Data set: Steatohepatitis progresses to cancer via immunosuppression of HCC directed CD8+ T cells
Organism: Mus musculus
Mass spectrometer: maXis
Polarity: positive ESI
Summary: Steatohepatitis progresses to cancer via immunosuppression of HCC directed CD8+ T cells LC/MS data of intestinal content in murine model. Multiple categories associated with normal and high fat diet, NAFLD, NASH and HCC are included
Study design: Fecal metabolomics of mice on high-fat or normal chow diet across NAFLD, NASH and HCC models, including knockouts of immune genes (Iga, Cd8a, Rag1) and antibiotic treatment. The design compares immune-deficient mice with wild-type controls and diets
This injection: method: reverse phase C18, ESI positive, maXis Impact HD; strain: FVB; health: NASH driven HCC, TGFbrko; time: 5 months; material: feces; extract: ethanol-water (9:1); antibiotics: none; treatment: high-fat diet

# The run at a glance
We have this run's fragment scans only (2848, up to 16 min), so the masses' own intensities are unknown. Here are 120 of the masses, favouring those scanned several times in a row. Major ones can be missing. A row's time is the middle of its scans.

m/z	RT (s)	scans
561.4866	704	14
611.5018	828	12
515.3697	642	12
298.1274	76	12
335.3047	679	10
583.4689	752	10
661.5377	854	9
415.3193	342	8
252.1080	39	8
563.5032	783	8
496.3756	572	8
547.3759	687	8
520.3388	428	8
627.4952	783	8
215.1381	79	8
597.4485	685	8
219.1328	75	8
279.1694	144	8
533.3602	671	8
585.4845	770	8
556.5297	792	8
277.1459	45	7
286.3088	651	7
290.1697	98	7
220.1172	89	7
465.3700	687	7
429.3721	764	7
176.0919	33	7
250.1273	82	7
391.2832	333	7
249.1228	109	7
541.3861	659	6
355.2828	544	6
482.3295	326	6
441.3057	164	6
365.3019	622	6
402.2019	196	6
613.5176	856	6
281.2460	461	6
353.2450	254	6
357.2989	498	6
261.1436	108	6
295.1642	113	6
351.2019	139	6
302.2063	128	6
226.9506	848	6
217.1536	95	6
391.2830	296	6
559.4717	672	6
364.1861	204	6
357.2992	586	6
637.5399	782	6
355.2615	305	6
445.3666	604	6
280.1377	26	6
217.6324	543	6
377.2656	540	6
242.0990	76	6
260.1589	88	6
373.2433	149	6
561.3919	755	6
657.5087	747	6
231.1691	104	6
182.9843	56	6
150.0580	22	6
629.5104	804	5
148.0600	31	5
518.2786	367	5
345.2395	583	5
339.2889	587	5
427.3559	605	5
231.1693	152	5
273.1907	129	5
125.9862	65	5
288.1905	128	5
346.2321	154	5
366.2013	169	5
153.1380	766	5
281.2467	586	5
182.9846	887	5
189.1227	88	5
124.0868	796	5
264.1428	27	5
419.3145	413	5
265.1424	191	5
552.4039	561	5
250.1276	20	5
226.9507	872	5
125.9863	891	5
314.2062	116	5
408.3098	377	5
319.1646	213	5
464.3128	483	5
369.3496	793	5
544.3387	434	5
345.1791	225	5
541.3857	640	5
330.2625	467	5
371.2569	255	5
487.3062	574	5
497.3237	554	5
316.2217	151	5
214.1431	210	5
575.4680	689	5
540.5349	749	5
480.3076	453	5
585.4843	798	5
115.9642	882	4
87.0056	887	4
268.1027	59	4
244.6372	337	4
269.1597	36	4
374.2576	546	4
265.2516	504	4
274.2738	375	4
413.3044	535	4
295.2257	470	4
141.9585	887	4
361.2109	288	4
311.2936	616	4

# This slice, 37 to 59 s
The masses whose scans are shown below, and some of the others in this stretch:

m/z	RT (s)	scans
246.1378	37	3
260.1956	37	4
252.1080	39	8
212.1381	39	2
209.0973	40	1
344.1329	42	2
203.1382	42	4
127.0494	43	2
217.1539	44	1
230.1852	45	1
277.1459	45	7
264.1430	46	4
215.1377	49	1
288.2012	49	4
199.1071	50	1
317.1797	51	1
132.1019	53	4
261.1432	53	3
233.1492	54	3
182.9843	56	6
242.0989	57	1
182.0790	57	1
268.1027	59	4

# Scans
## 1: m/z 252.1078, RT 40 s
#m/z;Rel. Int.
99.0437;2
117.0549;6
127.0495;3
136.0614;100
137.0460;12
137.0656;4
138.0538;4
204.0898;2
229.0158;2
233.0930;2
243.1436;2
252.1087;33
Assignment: [M+H]+ of C10H13N5O3; best candidate, uncertain: Deoxyadenosine, Nc1ncnc2c1ncn2C1CC(O)C(CO)O1. Estimated probability 0.57.
Fragment ions:
  117.0549 C5H9O3+
  136.0614 C5H6N5+
  137.0460 C5H5N4O+
  252.1087 C10H14N5O3+ precursor
Structure candidates for C10H13N5O3 [M+H]+, most likely first:
  Deoxyadenosine, Nc1ncnc2c1ncn2C1CC(O)C(CO)O1: 0.57
  5'-deoxyadenosine, CC1OC(n2cnc3c(N)ncnc32)C(O)C1O: 0.04
  cordycepin, Nc1ncnc2c1ncn2C1OC(CO)CC1O: 0.04
  something else: 0.35

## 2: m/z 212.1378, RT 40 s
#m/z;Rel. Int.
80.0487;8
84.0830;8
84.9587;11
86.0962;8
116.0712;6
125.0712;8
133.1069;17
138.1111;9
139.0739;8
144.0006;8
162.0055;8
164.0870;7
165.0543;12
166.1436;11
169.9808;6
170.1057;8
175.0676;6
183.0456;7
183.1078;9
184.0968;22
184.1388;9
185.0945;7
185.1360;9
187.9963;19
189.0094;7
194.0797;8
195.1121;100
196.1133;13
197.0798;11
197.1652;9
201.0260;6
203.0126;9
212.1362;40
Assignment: The ion is C10H18N3O2+. This scan alone may not settle the call.

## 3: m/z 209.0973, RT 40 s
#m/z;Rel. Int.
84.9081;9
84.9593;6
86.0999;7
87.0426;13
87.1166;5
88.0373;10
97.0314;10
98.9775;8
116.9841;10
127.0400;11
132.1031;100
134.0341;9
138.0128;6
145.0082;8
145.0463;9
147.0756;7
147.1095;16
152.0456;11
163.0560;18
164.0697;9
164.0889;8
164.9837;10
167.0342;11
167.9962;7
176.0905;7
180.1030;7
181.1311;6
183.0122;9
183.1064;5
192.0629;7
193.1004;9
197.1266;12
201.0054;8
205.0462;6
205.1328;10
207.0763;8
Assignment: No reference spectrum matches. No formula scored well. Neutral losses: C2H6O to 163.0560.

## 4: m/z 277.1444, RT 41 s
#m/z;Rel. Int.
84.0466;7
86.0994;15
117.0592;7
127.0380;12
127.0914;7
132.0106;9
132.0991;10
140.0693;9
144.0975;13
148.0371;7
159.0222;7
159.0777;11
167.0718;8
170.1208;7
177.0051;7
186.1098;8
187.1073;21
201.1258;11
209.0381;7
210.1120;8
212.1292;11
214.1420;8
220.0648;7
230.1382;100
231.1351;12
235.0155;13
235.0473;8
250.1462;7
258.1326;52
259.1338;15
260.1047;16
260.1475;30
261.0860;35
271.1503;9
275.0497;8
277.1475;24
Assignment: Tentative composition C16H21O4+. This spectrum alone may not be enough to confirm it. Much of the strong signal is not assigned to this ion.

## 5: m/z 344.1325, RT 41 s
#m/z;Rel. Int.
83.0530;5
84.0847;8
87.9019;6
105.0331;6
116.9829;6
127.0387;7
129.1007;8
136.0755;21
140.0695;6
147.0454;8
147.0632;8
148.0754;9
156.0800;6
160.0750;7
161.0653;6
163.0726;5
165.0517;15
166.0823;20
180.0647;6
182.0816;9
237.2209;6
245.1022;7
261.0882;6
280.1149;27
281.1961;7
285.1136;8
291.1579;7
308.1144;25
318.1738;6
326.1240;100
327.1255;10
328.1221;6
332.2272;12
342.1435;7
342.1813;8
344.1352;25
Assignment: Likely formula C15H21NO8 ([M+H]+, ion C15H22NO8+). Estimated probability 0.93. Class: Carboxylic acids and derivatives. This scan alone may not settle the call.
Fragment ions:
  105.0331 C7H5O+
  116.9829 C3HO5+
  127.0387 C6H7O3+
  136.0755 C8H10NO+
  140.0695 C7H10NO2+
  148.0754 C9H10NO+
  156.0800 C11H10N+
  160.0750 C10H10NO+
  180.0647 C9H10NO3+
  182.0816 C9H12NO3+
  245.1022 C11H17O6+ loss of C4H5NO2
  308.1144 C15H18NO6+ loss of 2 H2O
  326.1240 C15H20NO7+ loss of H2O
  344.1352 C15H22NO8+ precursor
Structure candidates for C15H21NO8 [M+H]+, most likely first:
  N-(1-deoxy-fructopyranos-1-yl)-tyrosine betaine, O=C(O)C(Cc1ccc(O)cc1)NCC1(O)OCC(O)C(O)C1O: 0.23
  N-Fructosyl tyrosine, O=C(O)C(Cc1ccc(O)cc1)NCC1(O)OC(CO)C(O)C1O: 0.15
  something else: 0.62

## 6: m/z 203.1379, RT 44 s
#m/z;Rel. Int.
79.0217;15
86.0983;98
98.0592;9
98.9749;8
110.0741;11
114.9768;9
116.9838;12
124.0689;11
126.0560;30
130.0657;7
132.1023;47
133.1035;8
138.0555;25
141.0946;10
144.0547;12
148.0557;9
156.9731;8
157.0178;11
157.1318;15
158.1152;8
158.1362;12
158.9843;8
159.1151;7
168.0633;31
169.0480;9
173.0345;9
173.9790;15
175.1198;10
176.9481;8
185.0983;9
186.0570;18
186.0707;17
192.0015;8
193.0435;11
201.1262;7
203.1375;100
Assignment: Likely formula C9H18N2O3 ([M+H]+, ion C9H19N2O3+). Much of the strong signal is not assigned to this ion.

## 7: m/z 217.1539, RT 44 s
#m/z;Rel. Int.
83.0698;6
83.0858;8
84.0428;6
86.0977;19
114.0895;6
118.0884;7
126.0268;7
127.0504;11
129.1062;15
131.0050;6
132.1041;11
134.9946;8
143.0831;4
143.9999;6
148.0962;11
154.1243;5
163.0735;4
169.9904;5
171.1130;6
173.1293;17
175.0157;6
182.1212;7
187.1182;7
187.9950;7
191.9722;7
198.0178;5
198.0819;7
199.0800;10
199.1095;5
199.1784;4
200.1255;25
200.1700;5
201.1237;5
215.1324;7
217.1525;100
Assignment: Tentative composition C10H21N2O3+.

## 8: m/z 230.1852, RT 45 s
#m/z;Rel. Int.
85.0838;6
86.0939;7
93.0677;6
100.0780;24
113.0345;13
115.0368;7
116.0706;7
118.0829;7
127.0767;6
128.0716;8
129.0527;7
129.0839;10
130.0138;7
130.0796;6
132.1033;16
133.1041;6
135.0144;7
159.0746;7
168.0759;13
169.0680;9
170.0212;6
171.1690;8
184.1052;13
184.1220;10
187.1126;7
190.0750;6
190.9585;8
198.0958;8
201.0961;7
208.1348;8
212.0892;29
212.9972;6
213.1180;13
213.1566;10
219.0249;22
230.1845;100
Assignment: Tentative composition C11H24N3O2+. This scan alone may not settle the call.

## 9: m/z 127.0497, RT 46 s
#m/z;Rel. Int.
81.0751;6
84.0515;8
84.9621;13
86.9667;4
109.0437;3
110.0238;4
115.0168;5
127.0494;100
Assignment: Likely formula C5H6N2O2 ([M+H]+, ion C5H7N2O2+).

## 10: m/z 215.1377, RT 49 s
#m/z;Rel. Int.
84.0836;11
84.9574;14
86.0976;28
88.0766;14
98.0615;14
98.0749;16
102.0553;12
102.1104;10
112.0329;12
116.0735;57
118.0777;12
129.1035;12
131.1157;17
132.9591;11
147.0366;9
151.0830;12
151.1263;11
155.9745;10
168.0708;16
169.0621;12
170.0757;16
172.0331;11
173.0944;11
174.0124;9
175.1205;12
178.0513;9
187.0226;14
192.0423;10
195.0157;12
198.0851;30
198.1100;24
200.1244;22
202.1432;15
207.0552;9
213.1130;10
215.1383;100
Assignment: Tentative composition C10H19N2O3+. This scan alone may not settle the call. Much of the strong signal is not assigned to this ion.

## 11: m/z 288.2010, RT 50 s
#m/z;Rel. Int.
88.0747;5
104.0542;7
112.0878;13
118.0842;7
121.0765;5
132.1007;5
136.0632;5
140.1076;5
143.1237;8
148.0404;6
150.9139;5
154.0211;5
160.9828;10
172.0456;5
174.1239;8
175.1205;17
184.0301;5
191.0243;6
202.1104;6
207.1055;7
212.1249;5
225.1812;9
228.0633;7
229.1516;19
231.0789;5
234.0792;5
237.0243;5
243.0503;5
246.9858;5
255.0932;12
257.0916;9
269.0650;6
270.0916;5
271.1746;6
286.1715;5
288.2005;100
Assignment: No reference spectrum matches. No formula scored well. Neutral losses: NH3 to 271.1746. Fragments with one fitting formula: 140.1076 C8H14NO+, 88.0747 C4H10NO+.

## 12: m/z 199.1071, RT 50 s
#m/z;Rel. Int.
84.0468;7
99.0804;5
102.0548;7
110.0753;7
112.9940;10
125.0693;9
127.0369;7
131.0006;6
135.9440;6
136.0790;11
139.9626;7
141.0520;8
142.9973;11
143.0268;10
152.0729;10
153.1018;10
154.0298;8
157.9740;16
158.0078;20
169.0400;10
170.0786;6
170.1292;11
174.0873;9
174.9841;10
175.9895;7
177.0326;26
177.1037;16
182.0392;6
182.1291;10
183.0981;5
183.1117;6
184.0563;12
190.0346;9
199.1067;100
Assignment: Tentative composition C9H15N2O3+. Much of the strong signal is not assigned to this ion.

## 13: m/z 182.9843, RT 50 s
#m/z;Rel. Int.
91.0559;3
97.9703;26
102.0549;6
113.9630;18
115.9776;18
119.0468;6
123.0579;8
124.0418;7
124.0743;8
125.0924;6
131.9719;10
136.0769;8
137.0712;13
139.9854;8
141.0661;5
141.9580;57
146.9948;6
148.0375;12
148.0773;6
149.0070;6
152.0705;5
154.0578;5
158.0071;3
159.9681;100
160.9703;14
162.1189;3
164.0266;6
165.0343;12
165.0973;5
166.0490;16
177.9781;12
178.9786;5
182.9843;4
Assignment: Likely inorganic or metal-containing ion. Estimated probability 0.80.

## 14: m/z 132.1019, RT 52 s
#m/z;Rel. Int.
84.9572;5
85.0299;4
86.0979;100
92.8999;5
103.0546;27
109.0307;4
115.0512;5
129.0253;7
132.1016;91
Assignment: The ion is C6H14NO2+. This scan alone may not settle the call.

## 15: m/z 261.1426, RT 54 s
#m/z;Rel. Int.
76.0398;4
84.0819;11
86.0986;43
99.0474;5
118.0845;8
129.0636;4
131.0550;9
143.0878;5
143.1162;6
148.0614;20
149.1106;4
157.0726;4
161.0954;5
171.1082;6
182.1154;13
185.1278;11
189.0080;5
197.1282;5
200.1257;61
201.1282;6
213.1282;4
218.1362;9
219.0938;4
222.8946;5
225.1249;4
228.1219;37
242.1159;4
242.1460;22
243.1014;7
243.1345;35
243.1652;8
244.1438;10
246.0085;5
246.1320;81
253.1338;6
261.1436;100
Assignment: The ion is C11H21N2O5+. This scan alone may not settle the call.

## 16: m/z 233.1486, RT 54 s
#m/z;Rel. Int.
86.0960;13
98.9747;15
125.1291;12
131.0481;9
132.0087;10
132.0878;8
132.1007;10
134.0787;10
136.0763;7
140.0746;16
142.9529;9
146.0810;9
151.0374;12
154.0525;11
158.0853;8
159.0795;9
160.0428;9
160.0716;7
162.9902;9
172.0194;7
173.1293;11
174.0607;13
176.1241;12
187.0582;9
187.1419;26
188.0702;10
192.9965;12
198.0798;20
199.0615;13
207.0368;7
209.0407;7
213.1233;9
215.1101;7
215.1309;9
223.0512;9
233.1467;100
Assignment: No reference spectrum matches. No formula scored well. Fragments with one fitting formula: 146.0810 C6H12NO3+, 86.0960 C5H12N+. Commonly read as 86.0960 (leucine or isoleucine immonium), though other structures fit.

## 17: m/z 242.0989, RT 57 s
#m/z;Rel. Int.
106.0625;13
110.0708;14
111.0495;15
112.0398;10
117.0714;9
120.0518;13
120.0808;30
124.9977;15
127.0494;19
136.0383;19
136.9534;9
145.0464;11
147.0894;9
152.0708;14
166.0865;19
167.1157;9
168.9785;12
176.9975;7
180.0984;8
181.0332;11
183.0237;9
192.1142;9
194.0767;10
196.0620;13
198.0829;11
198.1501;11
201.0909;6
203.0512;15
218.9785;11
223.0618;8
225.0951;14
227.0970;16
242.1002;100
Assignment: Tentative composition C9H17NNaO5+. Another ion of the same compound would help confirm this.

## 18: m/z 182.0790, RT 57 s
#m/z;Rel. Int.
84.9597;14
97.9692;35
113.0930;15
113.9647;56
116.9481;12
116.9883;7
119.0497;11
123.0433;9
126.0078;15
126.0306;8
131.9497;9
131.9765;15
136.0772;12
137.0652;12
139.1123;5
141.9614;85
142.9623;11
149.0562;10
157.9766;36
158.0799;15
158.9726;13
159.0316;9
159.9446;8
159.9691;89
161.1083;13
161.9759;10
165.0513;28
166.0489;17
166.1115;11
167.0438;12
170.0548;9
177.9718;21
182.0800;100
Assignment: Likely inorganic or metal-containing ion. This scan alone may not settle the call. Estimated probability 0.78.

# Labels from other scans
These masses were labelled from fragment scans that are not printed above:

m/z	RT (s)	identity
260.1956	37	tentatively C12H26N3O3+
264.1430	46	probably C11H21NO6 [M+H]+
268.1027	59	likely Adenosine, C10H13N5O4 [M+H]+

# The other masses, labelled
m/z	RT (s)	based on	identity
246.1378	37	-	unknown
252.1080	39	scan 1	tentatively Deoxyadenosine, C10H13N5O3 [M+H]+
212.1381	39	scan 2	probably C10H18N3O2+
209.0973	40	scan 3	unknown
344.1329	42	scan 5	probably C15H21NO8 [M+H]+
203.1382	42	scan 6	probably C9H18N2O3 [M+H]+ (the spectrum may be mixed)
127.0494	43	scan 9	probably C5H6N2O2 [M+H]+
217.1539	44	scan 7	tentatively C10H21N2O3+
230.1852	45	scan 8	tentatively C11H24N3O2+
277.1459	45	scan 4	tentatively C16H21O4+ (the spectrum may be mixed)
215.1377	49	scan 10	tentatively C10H19N2O3+ (the spectrum may be mixed)
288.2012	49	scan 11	unknown
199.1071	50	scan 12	tentatively C9H15N2O3+ (the spectrum may be mixed)
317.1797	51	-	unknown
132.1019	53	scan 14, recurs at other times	probably C6H14NO2+ (perhaps background, or a peak's tail)
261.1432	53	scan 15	probably C11H21N2O5+
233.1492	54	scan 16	unknown
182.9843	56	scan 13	probably an inorganic or metal-containing ion
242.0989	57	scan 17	tentatively C9H17NNaO5+
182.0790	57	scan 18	probably an inorganic or metal-containing ion